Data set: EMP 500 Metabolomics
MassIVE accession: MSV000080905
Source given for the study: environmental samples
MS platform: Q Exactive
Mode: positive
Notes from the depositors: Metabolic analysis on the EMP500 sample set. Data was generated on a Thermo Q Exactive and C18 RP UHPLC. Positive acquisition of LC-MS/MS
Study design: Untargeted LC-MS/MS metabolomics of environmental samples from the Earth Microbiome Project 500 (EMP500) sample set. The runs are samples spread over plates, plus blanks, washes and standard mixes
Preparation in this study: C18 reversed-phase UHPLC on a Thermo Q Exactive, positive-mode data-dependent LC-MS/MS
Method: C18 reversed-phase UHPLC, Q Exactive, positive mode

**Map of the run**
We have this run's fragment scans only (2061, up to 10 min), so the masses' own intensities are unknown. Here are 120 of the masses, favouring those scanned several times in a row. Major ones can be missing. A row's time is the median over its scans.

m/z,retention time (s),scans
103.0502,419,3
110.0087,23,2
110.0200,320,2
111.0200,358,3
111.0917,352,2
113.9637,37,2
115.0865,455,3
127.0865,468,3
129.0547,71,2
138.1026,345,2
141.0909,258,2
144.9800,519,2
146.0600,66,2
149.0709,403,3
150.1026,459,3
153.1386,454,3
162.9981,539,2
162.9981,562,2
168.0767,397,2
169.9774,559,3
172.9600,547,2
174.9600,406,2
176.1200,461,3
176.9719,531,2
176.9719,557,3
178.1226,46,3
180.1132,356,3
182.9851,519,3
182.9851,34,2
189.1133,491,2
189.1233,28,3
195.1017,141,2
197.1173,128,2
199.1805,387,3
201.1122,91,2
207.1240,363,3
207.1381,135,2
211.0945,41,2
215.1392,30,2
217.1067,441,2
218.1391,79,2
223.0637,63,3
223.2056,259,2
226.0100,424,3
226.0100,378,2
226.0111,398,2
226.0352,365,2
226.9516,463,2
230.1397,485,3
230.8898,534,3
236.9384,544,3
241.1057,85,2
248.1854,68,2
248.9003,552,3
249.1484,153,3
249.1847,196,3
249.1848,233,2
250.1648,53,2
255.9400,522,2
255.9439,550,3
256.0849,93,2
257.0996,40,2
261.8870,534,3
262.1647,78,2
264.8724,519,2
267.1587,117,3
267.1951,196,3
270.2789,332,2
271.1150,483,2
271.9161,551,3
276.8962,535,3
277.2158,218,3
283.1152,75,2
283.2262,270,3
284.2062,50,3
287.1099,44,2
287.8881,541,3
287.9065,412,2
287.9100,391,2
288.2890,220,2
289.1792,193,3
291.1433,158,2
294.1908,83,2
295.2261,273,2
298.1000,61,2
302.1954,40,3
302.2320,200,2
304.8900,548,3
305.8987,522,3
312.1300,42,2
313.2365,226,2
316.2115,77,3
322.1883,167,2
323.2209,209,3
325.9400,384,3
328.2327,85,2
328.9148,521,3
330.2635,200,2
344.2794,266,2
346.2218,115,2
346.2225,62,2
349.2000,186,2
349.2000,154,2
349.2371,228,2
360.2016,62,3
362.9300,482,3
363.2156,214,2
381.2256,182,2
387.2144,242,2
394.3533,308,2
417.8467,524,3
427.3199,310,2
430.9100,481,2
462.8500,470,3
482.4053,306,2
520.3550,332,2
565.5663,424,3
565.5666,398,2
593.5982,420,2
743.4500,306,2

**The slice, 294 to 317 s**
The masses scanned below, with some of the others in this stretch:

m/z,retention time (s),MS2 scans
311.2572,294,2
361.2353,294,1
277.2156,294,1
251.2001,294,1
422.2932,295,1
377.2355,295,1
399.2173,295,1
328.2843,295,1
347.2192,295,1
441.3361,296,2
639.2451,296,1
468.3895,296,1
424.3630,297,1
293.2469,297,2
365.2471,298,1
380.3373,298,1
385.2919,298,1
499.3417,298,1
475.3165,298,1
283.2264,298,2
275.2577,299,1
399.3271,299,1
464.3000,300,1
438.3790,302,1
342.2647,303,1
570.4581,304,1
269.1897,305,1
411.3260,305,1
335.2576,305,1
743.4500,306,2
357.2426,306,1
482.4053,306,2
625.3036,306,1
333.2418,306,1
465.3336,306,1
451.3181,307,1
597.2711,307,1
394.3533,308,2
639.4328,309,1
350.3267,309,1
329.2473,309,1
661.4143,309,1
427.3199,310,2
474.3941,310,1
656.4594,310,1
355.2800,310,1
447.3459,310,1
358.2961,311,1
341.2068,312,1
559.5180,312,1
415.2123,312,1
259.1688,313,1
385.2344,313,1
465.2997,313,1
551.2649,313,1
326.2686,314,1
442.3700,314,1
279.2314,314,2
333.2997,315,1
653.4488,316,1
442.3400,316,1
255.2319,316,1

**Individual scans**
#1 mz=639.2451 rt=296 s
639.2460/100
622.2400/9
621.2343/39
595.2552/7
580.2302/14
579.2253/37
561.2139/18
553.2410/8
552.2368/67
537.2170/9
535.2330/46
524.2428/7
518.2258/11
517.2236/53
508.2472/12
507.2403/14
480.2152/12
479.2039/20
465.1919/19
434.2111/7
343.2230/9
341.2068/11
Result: Likely formula C35H34N4O8 ([M+H]+, ion C35H35N4O8+). Class: Tetrapyrroles and derivatives.
Assigned peaks:
  m/z 639.2460 C35H35N4O8+ (precursor)
  m/z 621.2343 C35H33N4O7+ (loss of H2O)
  m/z 595.2552 C34H35N4O6+ (loss of CO2)
  m/z 579.2253 C33H31N4O6+ (loss of C2H4O2)
  m/z 561.2139 C33H29N4O5+ (loss of C2H6O3)
  m/z 537.2170 C31H29N4O5+ (loss of C4H6O3)
  m/z 524.2428 C33H34NO5+ (loss of C2HN3O3)
  m/z 508.2472 C33H34NO4+ (loss of C2HN3O4)
  m/z 479.2039 C28H31O7+ (loss of C7H4N4O)
  m/z 434.2111 C30H28NO2+

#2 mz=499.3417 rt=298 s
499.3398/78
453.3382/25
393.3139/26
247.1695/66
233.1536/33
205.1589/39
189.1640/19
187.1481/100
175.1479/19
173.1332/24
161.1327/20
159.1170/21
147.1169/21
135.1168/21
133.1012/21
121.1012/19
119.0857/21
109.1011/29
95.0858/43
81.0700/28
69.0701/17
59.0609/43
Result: Likely formula C31H46O5 ([M+H]+, ion C31H47O5+).
Assigned peaks:
  m/z 499.3398 C31H47O5+ (precursor)
  m/z 453.3382 C30H45O3+ (loss of CH2O2)
  m/z 393.3139 C28H41O+ (loss of C3H6O4)
  m/z 247.1695 C16H23O2+
  m/z 233.1536 C15H21O2+
  m/z 205.1589 C14H21O+
  m/z 189.1640 C14H21+
  m/z 187.1481 C14H19+
  m/z 175.1479 C13H19+
  m/z 173.1332 C13H17+
  m/z 161.1327 C12H17+
  m/z 159.1170 C12H15+
  m/z 147.1169 C11H15+
  m/z 135.1168 C10H15+
  m/z 133.1012 C10H13+
  m/z 119.0857 C9H11+
  m/z 109.1011 C8H13+
  m/z 95.0858 C7H11+
  m/z 81.0700 C6H9+
  m/z 69.0701 C5H9+

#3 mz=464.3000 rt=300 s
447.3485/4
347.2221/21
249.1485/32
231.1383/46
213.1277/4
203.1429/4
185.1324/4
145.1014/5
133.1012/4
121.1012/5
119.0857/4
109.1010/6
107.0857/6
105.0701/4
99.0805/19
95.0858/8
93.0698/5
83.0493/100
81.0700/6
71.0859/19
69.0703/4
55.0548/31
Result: Likely formula C26H38O6 ([M+NH4]+, ion C26H42NO6+). Class: Prenol lipids.
Assigned peaks:
  m/z 347.2221 C21H31O4+ (loss of C5H11NO2)
  m/z 249.1485 C15H21O3+
  m/z 231.1383 C15H19O2+
  m/z 213.1277 C15H17O+
  m/z 185.1324 C14H17+
  m/z 145.1014 C11H13+
  m/z 133.1012 C10H13+
  m/z 109.1010 C8H13+
  m/z 107.0857 C8H11+
  m/z 105.0701 C8H9+
  m/z 99.0805 C6H11O+
  m/z 95.0858 C7H11+
  m/z 93.0698 C7H9+
  m/z 83.0493 C5H7O+
  m/z 81.0700 C6H9+
  m/z 71.0859 C5H11+
  m/z 55.0548 C4H7+

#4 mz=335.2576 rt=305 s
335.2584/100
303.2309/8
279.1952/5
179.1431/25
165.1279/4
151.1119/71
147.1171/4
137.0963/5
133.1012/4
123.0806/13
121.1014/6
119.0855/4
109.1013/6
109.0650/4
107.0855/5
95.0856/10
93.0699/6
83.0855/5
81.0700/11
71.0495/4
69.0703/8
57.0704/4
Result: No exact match. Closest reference: FA 18:4 ([M+H]+ 277.2162), shifted by +58.0419 (+C3H6O). That gives C21H34O3 ([M+H]+). The formula is firmer than the structure.
Assigned peaks:
  m/z 335.2584 C21H35O3+ (precursor)
  m/z 279.1952 C17H27O3+ (loss of C4H8)
  m/z 179.1431 C12H19O+ (loss of C9H16O2)
  m/z 165.1279 C11H17O+ (loss of C10H18O2)
  m/z 151.1119 C10H15O+ (loss of C11H20O2)
  m/z 147.1171 C11H15+ (loss of C10H20O3)
  m/z 137.0963 C9H13O+ (loss of C12H22O2)
  m/z 133.1012 C10H13+
  m/z 123.0806 C8H11O+
  m/z 119.0855 C9H11+
  m/z 109.1013 C8H13+
  m/z 109.0650 C7H9O+
  m/z 107.0855 C8H11+
  m/z 95.0856 C7H11+
  m/z 93.0699 C7H9+
  m/z 83.0855 C6H11+
  m/z 81.0700 C6H9+
  m/z 71.0495 C4H7O+
  m/z 69.0703 C5H9+
  m/z 57.0704 C4H9+

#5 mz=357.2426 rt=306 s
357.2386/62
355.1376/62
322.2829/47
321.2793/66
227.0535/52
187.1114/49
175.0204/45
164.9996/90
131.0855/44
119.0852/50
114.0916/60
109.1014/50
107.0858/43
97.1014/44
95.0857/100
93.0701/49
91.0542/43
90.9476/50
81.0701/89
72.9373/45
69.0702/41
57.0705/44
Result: Tentative composition C23H33O3+.
Assigned peaks:
  m/z 357.2386 C23H33O3+ (precursor)
  m/z 187.1114 C13H15O+ (loss of C10H18O2)
  m/z 131.0855 C10H11+
  m/z 119.0852 C9H11+
  m/z 109.1014 C8H13+
  m/z 107.0858 C8H11+
  m/z 97.1014 C7H13+
  m/z 95.0857 C7H11+
  m/z 93.0701 C7H9+
  m/z 91.0542 C7H7+
  m/z 81.0701 C6H9+
  m/z 69.0702 C5H9+
  m/z 57.0705 C4H9+

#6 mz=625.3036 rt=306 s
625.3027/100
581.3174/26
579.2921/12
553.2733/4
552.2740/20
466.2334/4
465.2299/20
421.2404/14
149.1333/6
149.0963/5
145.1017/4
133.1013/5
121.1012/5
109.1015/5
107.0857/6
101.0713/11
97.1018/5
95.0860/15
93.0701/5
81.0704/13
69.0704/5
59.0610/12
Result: Likely formula C36H40N4O6 ([M+H]+, ion C36H41N4O6+). Class: Tetrapyrroles and derivatives.
Assigned peaks:
  m/z 625.3027 C36H41N4O6+ (precursor)
  m/z 553.2733 C34H37N2O5+ (loss of C2H4N2O)
  m/z 552.2740 C35H38NO5+ (loss of CH3N3O)
  m/z 149.1333 C11H17+
  m/z 149.0963 C10H13O+
  m/z 145.1017 C11H13+
  m/z 133.1013 C10H13+
  m/z 109.1015 C8H13+
  m/z 107.0857 C8H11+
  m/z 101.0713 C4H9N2O+
  m/z 97.1018 C7H13+
  m/z 95.0860 C7H11+
  m/z 93.0701 C7H9+
  m/z 81.0704 C6H9+
  m/z 69.0704 C5H9+
  m/z 59.0610 C2H7N2+

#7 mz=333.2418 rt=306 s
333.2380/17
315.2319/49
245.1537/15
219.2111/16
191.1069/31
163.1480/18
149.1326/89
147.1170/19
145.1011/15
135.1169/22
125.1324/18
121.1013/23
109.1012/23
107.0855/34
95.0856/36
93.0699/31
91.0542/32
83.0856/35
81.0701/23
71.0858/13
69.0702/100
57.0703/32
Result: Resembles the [M+H-H2O]+ spectrum of FA 20:3 (m/z 289.2526); the precursor differs by +CO2. Ion formula C21H33O3+. The formula is firmer than the structure.
Assigned peaks:
  m/z 315.2319 C21H31O2+ (loss of H2O)
  m/z 245.1537 C16H21O2+ (loss of C5H12O)
  m/z 191.1069 C12H15O2+ (loss of C9H18O)
  m/z 163.1480 C12H19+ (loss of C9H14O3)
  m/z 149.1326 C11H17+ (loss of C10H16O3)
  m/z 147.1170 C11H15+ (loss of C10H18O3)
  m/z 145.1011 C11H13+ (loss of C10H20O3)
  m/z 135.1169 C10H15+ (loss of C11H18O3)
  m/z 109.1012 C8H13+
  m/z 107.0855 C8H11+
  m/z 95.0856 C7H11+
  m/z 93.0699 C7H9+
  m/z 91.0542 C7H7+
  m/z 83.0856 C6H11+
  m/z 81.0701 C6H9+
  m/z 71.0858 C5H11+
  m/z 69.0702 C5H9+
  m/z 57.0703 C4H9+

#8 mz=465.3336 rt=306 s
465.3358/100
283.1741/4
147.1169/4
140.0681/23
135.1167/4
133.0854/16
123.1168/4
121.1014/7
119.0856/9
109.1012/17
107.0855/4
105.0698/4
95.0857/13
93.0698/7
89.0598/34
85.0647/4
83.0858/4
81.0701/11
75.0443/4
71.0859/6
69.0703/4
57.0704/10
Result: Small ions: 147.1169 C11H15+, 135.1167 C10H15+, 123.1168 C9H15+, 119.0856 C9H11+, 109.1012 C8H13+, 107.0855 C8H11+, 105.0698 C8H9+, 95.0857 C7H11+, 93.0698 C7H9+, 89.0598 C4H9O2+, 83.0858 C6H11+, 81.0701 C6H9+, 75.0443 C3H7O2+, 71.0859 C5H11+, 69.0703 C5H9+, 57.0704 C4H9+. Commonly read as 89.0598 (polyethylene glycol unit), though other structures fit.

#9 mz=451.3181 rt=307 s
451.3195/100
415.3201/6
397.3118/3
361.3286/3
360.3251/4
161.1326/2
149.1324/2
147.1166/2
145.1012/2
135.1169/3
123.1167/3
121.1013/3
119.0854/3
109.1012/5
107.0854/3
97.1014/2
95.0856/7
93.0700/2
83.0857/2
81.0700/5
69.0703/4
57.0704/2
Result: Tentative composition C28H44NaO3+.
Structure candidates for C28H44O3 [M+Na]+, most likely first:
  Ergosterol peroxide, CC(C)C(C)C=CC(C)C1CCC2C1(C)CCC1C23C=CC2(CC(O)CCC12C)OO3 0.11
  other 0.89
Assigned peaks:
  m/z 451.3195 C28H44NaO3+ (precursor)
  m/z 397.3118 C27H41O2+ (loss of CH3NaO)
  m/z 161.1326 C12H17+
  m/z 149.1324 C11H17+
  m/z 147.1166 C11H15+
  m/z 145.1012 C11H13+
  m/z 135.1169 C10H15+
  m/z 123.1167 C9H15+
  m/z 119.0854 C9H11+
  m/z 109.1012 C8H13+
  m/z 107.0854 C8H11+
  m/z 97.1014 C7H13+
  m/z 95.0856 C7H11+
  m/z 93.0700 C7H9+
  m/z 83.0857 C6H11+
  m/z 81.0700 C6H9+
  m/z 69.0703 C5H9+
  m/z 57.0704 C4H9+

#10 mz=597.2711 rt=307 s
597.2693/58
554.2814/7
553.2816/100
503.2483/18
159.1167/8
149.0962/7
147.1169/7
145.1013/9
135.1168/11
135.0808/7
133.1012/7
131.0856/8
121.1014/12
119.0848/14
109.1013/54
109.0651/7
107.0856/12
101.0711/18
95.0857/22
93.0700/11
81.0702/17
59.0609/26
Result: Tentative composition C34H37N4O6+.
Assigned peaks:
  m/z 597.2693 C34H37N4O6+ (precursor)
  m/z 553.2816 C33H37N4O4+ (loss of CO2)
  m/z 159.1167 C12H15+
  m/z 149.0962 C10H13O+
  m/z 147.1169 C11H15+
  m/z 145.1013 C11H13+
  m/z 135.1168 C10H15+
  m/z 135.0808 C9H11O+
  m/z 133.1012 C10H13+
  m/z 131.0856 C10H11+
  m/z 119.0848 C9H11+
  m/z 109.1013 C8H13+
  m/z 109.0651 C7H9O+
  m/z 107.0856 C8H11+
  m/z 101.0711 C4H9N2O+
  m/z 95.0857 C7H11+
  m/z 93.0700 C7H9+
  m/z 81.0702 C6H9+
  m/z 59.0609 C2H7N2+

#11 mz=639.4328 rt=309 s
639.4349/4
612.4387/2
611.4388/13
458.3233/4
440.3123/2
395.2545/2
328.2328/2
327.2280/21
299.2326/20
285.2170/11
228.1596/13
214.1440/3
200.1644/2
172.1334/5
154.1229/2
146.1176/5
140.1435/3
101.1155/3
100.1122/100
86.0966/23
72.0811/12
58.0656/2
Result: Likely formula C33H58N4O8 ([M+H]+, ion C33H59N4O8+).
Assigned peaks:
  m/z 639.4349 C33H59N4O8+ (precursor)
  m/z 611.4388 C32H59N4O7+ (loss of CO)
  m/z 458.3233 C23H44N3O6+ (loss of C10H15NO2)
  m/z 327.2280 C17H31N2O4+
  m/z 299.2326 C16H31N2O3+
  m/z 285.2170 C15H29N2O3+
  m/z 228.1596 C12H22NO3+
  m/z 172.1334 C9H18NO2+
  m/z 146.1176 C7H16NO2+
  m/z 100.1122 C6H14N+
  m/z 86.0966 C5H12N+
  m/z 72.0811 C4H10N+

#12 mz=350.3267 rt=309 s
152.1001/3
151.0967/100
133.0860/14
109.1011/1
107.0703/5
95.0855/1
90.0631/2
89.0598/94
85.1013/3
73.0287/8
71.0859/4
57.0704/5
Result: Tentatively 2-[2-(2-tridecoxyethoxy)ethoxy]ethanol, CCCCCCCCCCCCCOCCOCCOCCO or a related isomer (C19H40O4, [M+NH4]+). Class: Organooxygen compounds.
Assigned peaks:
  m/z 151.0967 C6H15O4+ (loss of C13H29N)
  m/z 107.0703 C4H11O3+
  m/z 73.0287 C3H5O2+
  m/z 71.0859 C5H11+
  m/z 57.0704 C4H9+

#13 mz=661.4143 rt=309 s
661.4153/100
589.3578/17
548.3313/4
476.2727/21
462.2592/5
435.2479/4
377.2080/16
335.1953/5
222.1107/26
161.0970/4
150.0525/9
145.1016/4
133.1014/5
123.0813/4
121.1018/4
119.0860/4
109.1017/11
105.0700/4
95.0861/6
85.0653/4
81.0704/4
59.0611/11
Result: Appears at about the same time as scan 11, and the two masses fit one molecule, C33H58N4O8, as [M+H]+ there and [M+Na]+ here. The ion is then C33H58N4NaO8+.
Structure candidates for C33H58N4O8 [M+Na]+, most likely first:
  Sporidesmolide-I, CC(C)CC1N=C(O)C(C(C)C)N=C(O)C(C(C)C)OC(=O)C(CC(C)C)N(C)C(=O)C(C(C)C)N=C(O)C(C(C)C)OC1=O 0.12
  CC(C)CC1NC(=O)C(C(C)C)NC(=O)CC(C)COC(=O)C(CC(C)C)N(C)C(=O)C(C(C)C)NC(=O)C(C(C)C)OC1=O 0.10
  other 0.78
Assigned peaks:
  m/z 661.4153 C33H58N4NaO8+ (precursor)
  m/z 476.2727 C23H39N3NaO6+ (loss of C10H19NO2)
  m/z 377.2080 C20H29N2O5+
  m/z 222.1107 C10H17NNaO3+
  m/z 161.0970 C11H13O+
  m/z 150.0525 C6H9NNaO2+
  m/z 145.1016 C11H13+
  m/z 133.1014 C10H13+
  m/z 123.0813 C8H11O+
  m/z 119.0860 C9H11+
  m/z 109.1017 C8H13+
  m/z 105.0700 C8H9+
  m/z 95.0861 C7H11+
  m/z 85.0653 C5H9O+
  m/z 81.0704 C6H9+
  m/z 59.0611 C2H7N2+

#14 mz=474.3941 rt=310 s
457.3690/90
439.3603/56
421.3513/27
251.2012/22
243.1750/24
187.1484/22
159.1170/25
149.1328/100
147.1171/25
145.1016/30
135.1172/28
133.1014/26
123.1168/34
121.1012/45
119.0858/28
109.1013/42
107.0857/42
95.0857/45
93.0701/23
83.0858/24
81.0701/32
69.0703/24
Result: Likely formula C30H48O3 ([M+NH4]+, ion C30H52NO3+).
Assigned peaks:
  m/z 457.3690 C30H49O3+ (loss of NH3)
  m/z 251.2012 C16H27O2+
  m/z 243.1750 C17H23O+
  m/z 187.1484 C14H19+
  m/z 159.1170 C12H15+
  m/z 149.1328 C11H17+
  m/z 147.1171 C11H15+
  m/z 145.1016 C11H13+
  m/z 135.1172 C10H15+
  m/z 133.1014 C10H13+
  m/z 123.1168 C9H15+
  m/z 119.0858 C9H11+
  m/z 109.1013 C8H13+
  m/z 107.0857 C8H11+
  m/z 95.0857 C7H11+
  m/z 93.0701 C7H9+
  m/z 83.0858 C6H11+
  m/z 81.0701 C6H9+
  m/z 69.0703 C5H9+

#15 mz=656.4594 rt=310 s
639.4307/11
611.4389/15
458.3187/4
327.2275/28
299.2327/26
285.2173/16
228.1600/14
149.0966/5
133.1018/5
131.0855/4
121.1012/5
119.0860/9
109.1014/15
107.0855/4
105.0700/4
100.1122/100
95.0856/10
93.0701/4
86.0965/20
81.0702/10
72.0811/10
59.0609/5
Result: Appears at about the same time as scan 11, and together they fit one molecule, C33H58N4O8, as [M+H]+ there and [M+NH4]+ here. That would make the ion C33H62N5O8+.
Structure candidates for C33H58N4O8 [M+NH4]+, most likely first:
  CC(C)CC1NC(=O)C(C(C)C)NC(=O)CC(C)COC(=O)C(CC(C)C)N(C)C(=O)C(C(C)C)NC(=O)C(C(C)C)OC1=O 0.15
  Sporidesmolide-I, CC(C)CC1N=C(O)C(C(C)C)N=C(O)C(C(C)C)OC(=O)C(CC(C)C)N(C)C(=O)C(C(C)C)N=C(O)C(C(C)C)OC1=O 0.07
  other 0.78
Assigned peaks:
  m/z 639.4307 C33H59N4O8+ (loss of NH3)
  m/z 611.4389 C32H59N4O7+ (loss of CH3NO)
  m/z 458.3187 C18H44N5O8+ (loss of C15H18)
  m/z 327.2275 C17H31N2O4+
  m/z 299.2327 C16H31N2O3+
  m/z 285.2173 C15H29N2O3+
  m/z 228.1600 C12H22NO3+
  m/z 149.0966 C10H13O+
  m/z 133.1018 C10H13+
  m/z 131.0855 C10H11+
  m/z 119.0860 C9H11+
  m/z 109.1014 C8H13+
  m/z 100.1122 C6H14N+
  m/z 95.0856 C7H11+
  m/z 93.0701 C7H9+
  m/z 86.0965 C5H12N+
  m/z 81.0702 C6H9+
  m/z 72.0811 C4H10N+
  m/z 59.0609 C2H7N2+

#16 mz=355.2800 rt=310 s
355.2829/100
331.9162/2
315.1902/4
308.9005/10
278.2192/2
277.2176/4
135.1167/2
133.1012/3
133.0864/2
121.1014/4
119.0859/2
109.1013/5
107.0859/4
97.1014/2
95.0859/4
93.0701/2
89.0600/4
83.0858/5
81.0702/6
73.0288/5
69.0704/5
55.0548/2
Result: Appears at about the same time as scan 12, and the two masses fit one molecule, C19H40O4, as [M+NH4]+ there and [M+Na]+ here. The ion is then C19H40NaO4+.
Assigned peaks:
  m/z 355.2829 C19H40NaO4+ (precursor)
  m/z 135.1167 C10H15+
  m/z 133.1012 C10H13+
  m/z 119.0859 C9H11+
  m/z 109.1013 C8H13+
  m/z 107.0859 C8H11+
  m/z 97.1014 C7H13+
  m/z 95.0859 C7H11+
  m/z 93.0701 C7H9+
  m/z 83.0858 C6H11+
  m/z 81.0702 C6H9+
  m/z 73.0288 C3H5O2+
  m/z 69.0704 C5H9+
  m/z 55.0548 C4H7+

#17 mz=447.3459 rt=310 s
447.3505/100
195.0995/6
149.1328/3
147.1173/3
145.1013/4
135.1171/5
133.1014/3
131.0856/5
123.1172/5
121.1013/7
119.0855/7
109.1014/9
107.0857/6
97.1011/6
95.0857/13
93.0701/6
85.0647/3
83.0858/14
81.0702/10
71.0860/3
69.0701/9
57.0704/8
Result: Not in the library, but it fragments like Ergosterol peroxide (CC(C)C(C)C=CC(C)C1CCC2C1(C)CCC1C23C=CC2(CC(O)CCC12C)OO3) offset by +18.0106 = +H2O. That gives C28H47O4+. The link is tentative.
Assigned peaks:
  m/z 447.3505 C28H47O4+ (precursor)
  m/z 149.1328 C11H17+
  m/z 147.1173 C11H15+
  m/z 145.1013 C11H13+
  m/z 135.1171 C10H15+
  m/z 133.1014 C10H13+
  m/z 131.0856 C10H11+
  m/z 123.1172 C9H15+
  m/z 119.0855 C9H11+
  m/z 109.1014 C8H13+
  m/z 107.0857 C8H11+
  m/z 97.1011 C7H13+
  m/z 95.0857 C7H11+
  m/z 93.0701 C7H9+
  m/z 85.0647 C5H9O+
  m/z 83.0858 C6H11+
  m/z 81.0702 C6H9+
  m/z 69.0701 C5H9+
  m/z 57.0704 C4H9+

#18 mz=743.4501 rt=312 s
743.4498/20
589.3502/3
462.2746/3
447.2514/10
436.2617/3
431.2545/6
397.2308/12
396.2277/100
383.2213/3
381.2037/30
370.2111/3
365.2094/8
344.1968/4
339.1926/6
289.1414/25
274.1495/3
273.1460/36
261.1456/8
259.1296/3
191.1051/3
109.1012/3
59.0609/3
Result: Tentative composition C44H64NaO8+.
Assigned peaks:
  m/z 743.4498 C44H64NaO8+ (precursor)
  m/z 431.2545 C27H36NaO3+
  m/z 381.2037 C22H30NaO4+
  m/z 339.1926 C20H28NaO3+
  m/z 289.1414 C15H22NaO4+
  m/z 273.1460 C15H22NaO3+
  m/z 261.1456 C14H22NaO3+

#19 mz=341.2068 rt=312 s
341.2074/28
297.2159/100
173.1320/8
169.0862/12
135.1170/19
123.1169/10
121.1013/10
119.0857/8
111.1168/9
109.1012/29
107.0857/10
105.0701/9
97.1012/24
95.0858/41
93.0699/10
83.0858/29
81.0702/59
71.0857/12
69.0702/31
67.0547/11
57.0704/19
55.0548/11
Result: Tentative composition C20H30NaO3+. This spectrum alone may not be enough to confirm it.
Assigned peaks:
  m/z 341.2074 C20H30NaO3+ (precursor)
  m/z 173.1320 C13H17+ (loss of C7H13NaO3)
  m/z 169.0862 C9H13O3+ (loss of C11H17Na)
  m/z 135.1170 C10H15+
  m/z 123.1169 C9H15+
  m/z 119.0857 C9H11+
  m/z 111.1168 C8H15+
  m/z 109.1012 C8H13+
  m/z 107.0857 C8H11+
  m/z 105.0701 C8H9+
  m/z 97.1012 C7H13+
  m/z 95.0858 C7H11+
  m/z 93.0699 C7H9+
  m/z 83.0858 C6H11+
  m/z 81.0702 C6H9+
  m/z 71.0857 C5H11+
  m/z 69.0702 C5H9+
  m/z 67.0547 C5H7+
  m/z 57.0704 C4H9+
  m/z 55.0548 C4H7+

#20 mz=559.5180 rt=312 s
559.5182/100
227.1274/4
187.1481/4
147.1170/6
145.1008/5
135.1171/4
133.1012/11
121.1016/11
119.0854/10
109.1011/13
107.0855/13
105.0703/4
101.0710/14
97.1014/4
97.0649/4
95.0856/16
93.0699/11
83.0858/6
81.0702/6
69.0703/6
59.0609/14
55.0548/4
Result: Tentative composition C36H67N2O2+. Another ion of the same compound would help confirm this.
Assigned peaks:
  m/z 559.5182 C36H67N2O2+ (precursor)
  m/z 187.1481 C14H19+
  m/z 147.1170 C11H15+
  m/z 145.1008 C11H13+
  m/z 135.1171 C10H15+
  m/z 133.1012 C10H13+
  m/z 119.0854 C9H11+
  m/z 109.1011 C8H13+
  m/z 107.0855 C8H11+
  m/z 105.0703 C8H9+
  m/z 101.0710 C4H9N2O+
  m/z 97.1014 C7H13+
  m/z 97.0649 C6H9O+
  m/z 95.0856 C7H11+
  m/z 93.0699 C7H9+
  m/z 83.0858 C6H11+
  m/z 81.0702 C6H9+
  m/z 69.0703 C5H9+
  m/z 59.0609 C2H7N2+
  m/z 55.0548 C4H7+

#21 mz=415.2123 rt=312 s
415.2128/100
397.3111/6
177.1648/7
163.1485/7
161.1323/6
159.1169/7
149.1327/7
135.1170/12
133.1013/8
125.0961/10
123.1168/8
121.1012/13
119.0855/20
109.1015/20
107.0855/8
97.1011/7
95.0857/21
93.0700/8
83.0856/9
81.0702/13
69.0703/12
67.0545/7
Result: Tentative composition C24H31O6+.
Assigned peaks:
  m/z 415.2128 C24H31O6+ (precursor)
  m/z 177.1648 C13H21+
  m/z 163.1485 C12H19+
  m/z 161.1323 C12H17+
  m/z 159.1169 C12H15+
  m/z 149.1327 C11H17+
  m/z 135.1170 C10H15+
  m/z 133.1013 C10H13+
  m/z 125.0961 C8H13O+
  m/z 123.1168 C9H15+
  m/z 119.0855 C9H11+
  m/z 109.1015 C8H13+
  m/z 107.0855 C8H11+
  m/z 97.1011 C7H13+
  m/z 95.0857 C7H11+
  m/z 93.0700 C7H9+
  m/z 83.0856 C6H11+
  m/z 81.0702 C6H9+
  m/z 69.0703 C5H9+
  m/z 67.0545 C5H7+

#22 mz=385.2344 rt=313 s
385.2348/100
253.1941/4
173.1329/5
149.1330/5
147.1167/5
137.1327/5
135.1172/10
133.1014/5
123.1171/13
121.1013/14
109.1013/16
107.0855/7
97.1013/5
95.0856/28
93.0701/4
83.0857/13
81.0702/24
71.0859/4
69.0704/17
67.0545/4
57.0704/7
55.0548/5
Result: Likely formula C22H34O4 ([M+Na]+, ion C22H34NaO4+).
Assigned peaks:
  m/z 385.2348 C22H34NaO4+ (precursor)
  m/z 173.1329 C13H17+
  m/z 149.1330 C11H17+
  m/z 147.1167 C11H15+
  m/z 137.1327 C10H17+
  m/z 135.1172 C10H15+
  m/z 133.1014 C10H13+
  m/z 123.1171 C9H15+
  m/z 109.1013 C8H13+
  m/z 107.0855 C8H11+
  m/z 97.1013 C7H13+
  m/z 95.0856 C7H11+
  m/z 93.0701 C7H9+
  m/z 83.0857 C6H11+
  m/z 81.0702 C6H9+
  m/z 71.0859 C5H11+
  m/z 69.0704 C5H9+
  m/z 67.0545 C5H7+
  m/z 57.0704 C4H9+
  m/z 55.0548 C4H7+

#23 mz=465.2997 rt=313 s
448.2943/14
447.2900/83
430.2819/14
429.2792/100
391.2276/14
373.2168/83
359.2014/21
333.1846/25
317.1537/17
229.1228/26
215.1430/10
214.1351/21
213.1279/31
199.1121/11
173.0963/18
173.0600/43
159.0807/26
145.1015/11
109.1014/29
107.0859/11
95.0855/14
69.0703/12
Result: Tentative composition C30H41O4+.
Assigned peaks:
  m/z 447.2900 C30H39O3+ (loss of H2O)
  m/z 429.2792 C30H37O2+ (loss of 2 H2O)
  m/z 391.2276 C26H31O3+ (loss of C4H10O)
  m/z 333.1846 C23H25O2+ (loss of C7H16O2)
  m/z 229.1228 C15H17O2+
  m/z 215.1430 C15H19O+
  m/z 214.1351 C15H18O+•
  m/z 213.1279 C15H17O+
  m/z 199.1121 C14H15O+
  m/z 173.0963 C12H13O+
  m/z 173.0600 C11H9O2+
  m/z 159.0807 C11H11O+
  m/z 145.1015 C11H13+
  m/z 109.1014 C8H13+
  m/z 107.0859 C8H11+
  m/z 95.0855 C7H11+
  m/z 69.0703 C5H9+

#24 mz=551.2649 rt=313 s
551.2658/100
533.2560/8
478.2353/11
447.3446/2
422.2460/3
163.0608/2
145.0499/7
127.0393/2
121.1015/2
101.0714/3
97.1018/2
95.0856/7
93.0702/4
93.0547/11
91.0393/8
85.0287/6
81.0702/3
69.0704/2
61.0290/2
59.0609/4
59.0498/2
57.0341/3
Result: Losses from the precursor: H2O to 533.2560. Small ions: 127.0393 C6H7O3+, 101.0714 C4H9N2O+, 97.1018 C7H13+, 95.0856 C7H11+, 93.0702 C7H9+, 93.0547 C3H9O3+, 91.0393 C3H7O3+, 85.0287 C4H5O2+, 81.0702 C6H9+, 69.0704 C5H9+, 61.0290 C2H5O2+, 59.0609 C2H7N2+, 59.0498 C3H7O+, 57.0341 C3H5O+. Ranked ion formulas (unconfirmed): C33H35N4O4+ 0.19.

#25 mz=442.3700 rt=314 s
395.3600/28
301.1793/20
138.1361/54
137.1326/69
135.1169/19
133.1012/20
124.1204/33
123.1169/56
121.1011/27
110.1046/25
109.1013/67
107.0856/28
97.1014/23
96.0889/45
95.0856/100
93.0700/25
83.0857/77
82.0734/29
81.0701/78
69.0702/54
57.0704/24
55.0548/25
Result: Small ions: 137.1326 C10H17+, 135.1169 C10H15+, 133.1012 C10H13+, 123.1169 C9H15+, 109.1013 C8H13+, 107.0856 C8H11+, 97.1014 C7H13+, 95.0856 C7H11+, 93.0700 C7H9+, 83.0857 C6H11+, 81.0701 C6H9+, 69.0702 C5H9+, 57.0704 C4H9+, 55.0548 C4H7+. Ranked ion formulas (unconfirmed): C29H48NO2+ 0.12.

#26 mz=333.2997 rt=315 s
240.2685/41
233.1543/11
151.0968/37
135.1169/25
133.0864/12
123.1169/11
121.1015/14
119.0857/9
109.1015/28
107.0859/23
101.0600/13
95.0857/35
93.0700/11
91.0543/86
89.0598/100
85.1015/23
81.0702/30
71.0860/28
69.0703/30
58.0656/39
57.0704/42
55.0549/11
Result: Likely formula C19H40O4 ([M+H]+, ion C19H41O4+). A better scan would help confirm this.
Structure candidates for C19H40O4 [M+H]+, most likely first:
  2-[2-(2-tridecoxyethoxy)ethoxy]ethanol, CCCCCCCCCCCCCOCCOCCOCCO 0.31
  2-[2-[2-(2-pentyloctoxy)ethoxy]ethoxy]ethanol, CCCCCCC(CCCCC)COCCOCCOCCO 0.06
  2-[2-(2-tridecan-5-yloxyethoxy)ethoxy]ethanol, CCCCCCCCC(CCCC)OCCOCCOCCO 0.06
  2-[2-(2-tridecan-6-yloxyethoxy)ethoxy]ethanol, CCCCCCCC(CCCCC)OCCOCCOCCO 0.06
  2-[2-(2-tridecan-2-yloxyethoxy)ethoxy]ethanol, CCCCCCCCCCCC(C)OCCOCCOCCO 0.03
  other 0.48
Assigned peaks:
  m/z 151.0968 C6H15O4+ (loss of C13H26)
  m/z 135.1169 C10H15+
  m/z 123.1169 C9H15+
  m/z 119.0857 C9H11+
  m/z 109.1015 C8H13+
  m/z 107.0859 C8H11+
  m/z 101.0600 C5H9O2+
  m/z 95.0857 C7H11+
  m/z 93.0700 C7H9+
  m/z 91.0543 C7H7+
  m/z 85.1015 C6H13+
  m/z 81.0702 C6H9+
  m/z 71.0860 C5H11+
  m/z 69.0703 C5H9+
  m/z 57.0704 C4H9+
  m/z 55.0549 C4H7+

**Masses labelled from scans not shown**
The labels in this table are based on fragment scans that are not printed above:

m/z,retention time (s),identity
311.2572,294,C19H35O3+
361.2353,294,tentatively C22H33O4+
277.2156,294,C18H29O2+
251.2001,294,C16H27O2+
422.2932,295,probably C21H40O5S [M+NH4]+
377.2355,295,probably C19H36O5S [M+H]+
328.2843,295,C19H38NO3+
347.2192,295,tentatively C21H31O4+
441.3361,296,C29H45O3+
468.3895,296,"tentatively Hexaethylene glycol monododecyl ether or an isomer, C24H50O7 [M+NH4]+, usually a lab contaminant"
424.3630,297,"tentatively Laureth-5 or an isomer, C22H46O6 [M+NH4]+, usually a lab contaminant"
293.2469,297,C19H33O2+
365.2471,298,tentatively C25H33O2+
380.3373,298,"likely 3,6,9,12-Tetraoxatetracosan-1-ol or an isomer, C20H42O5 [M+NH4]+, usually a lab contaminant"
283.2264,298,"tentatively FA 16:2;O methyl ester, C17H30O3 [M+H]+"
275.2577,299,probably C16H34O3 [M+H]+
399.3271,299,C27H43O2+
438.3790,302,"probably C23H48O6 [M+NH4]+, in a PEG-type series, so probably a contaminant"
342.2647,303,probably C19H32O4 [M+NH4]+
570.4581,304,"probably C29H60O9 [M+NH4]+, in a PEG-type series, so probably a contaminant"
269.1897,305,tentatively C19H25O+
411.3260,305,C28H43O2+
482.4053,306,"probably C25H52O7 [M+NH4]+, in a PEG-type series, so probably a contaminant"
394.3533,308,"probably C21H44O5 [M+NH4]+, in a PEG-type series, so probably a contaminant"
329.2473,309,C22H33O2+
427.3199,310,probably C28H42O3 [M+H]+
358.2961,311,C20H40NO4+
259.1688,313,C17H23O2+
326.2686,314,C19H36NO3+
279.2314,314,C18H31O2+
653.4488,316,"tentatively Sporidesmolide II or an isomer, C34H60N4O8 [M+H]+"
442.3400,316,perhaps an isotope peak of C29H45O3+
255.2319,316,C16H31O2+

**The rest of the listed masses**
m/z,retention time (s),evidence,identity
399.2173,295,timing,probably [M+Na]+ of the molecule that gives 377.2355 (C19H36O5S)
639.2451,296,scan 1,probably C35H34N4O8 [M+H]+
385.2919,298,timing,"probably [M+Na]+ of the molecule that gives 380.3373 (likely 3,6,9,12-Tetraoxatetracosan-1-ol or an isomer), usually a lab contaminant"
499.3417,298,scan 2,probably C31H46O5 [M+H]+
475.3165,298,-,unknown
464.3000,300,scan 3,probably C26H38O6 [M+NH4]+
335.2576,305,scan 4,probably C21H34O3 [M+H]+
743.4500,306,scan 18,tentatively C44H64NaO8+
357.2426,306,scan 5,tentatively C23H33O3+
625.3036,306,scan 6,probably C36H40N4O6 [M+H]+
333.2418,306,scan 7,C21H33O3+
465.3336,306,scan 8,unknown
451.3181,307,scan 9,tentatively C28H44NaO3+
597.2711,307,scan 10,tentatively C34H37N4O6+
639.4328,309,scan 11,probably C33H58N4O8 [M+H]+
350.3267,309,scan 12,"tentatively 2-[2-(2-tridecoxyethoxy)ethoxy]ethanol or an isomer, C19H40O4 [M+NH4]+, usually a lab contaminant"
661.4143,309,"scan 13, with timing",probably [M+Na]+ of the molecule that gives 639.4328 (C33H58N4O8)
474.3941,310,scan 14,probably C30H48O3 [M+NH4]+
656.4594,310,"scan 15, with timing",probably [M+NH4]+ of the molecule that gives 639.4328 (C33H58N4O8)
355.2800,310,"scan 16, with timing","probably [M+Na]+ of the molecule that gives 350.3267 (tentatively 2-[2-(2-tridecoxyethoxy)ethoxy]ethanol or an isomer), usually a lab contaminant"
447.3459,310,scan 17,C28H47O4+
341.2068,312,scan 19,tentatively C20H30NaO3+
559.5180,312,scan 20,tentatively C36H67N2O2+
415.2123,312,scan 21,tentatively C24H31O6+
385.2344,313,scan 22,probably C22H34O4 [M+Na]+
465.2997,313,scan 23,tentatively C30H41O4+
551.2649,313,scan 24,unknown
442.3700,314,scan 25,unknown
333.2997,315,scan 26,probably C19H40O4 [M+H]+

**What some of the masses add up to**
- At 295 s, 2 masses probably come from one molecule, C19H36O5S: 377.2355 [M+H]+ and 399.2173 [M+Na]+.
- At 298 s, 2 masses probably come from one molecule, likely 3,6,9,12-Tetraoxatetracosan-1-ol or an isomer (C20H42O5), usually a lab contaminant: 380.3373 [M+NH4]+ and 385.2919 [M+Na]+.
- At 309 s, 3 masses probably come from one molecule, C33H58N4O8: 639.4328 [M+H]+, 661.4143 [M+Na]+ and 656.4594 [M+NH4]+.
- At 309 s, 2 masses probably come from one molecule, tentatively 2-[2-(2-tridecoxyethoxy)ethoxy]ethanol or an isomer (C19H40O4), usually a lab contaminant: 350.3267 [M+NH4]+ and 355.2800 [M+Na]+.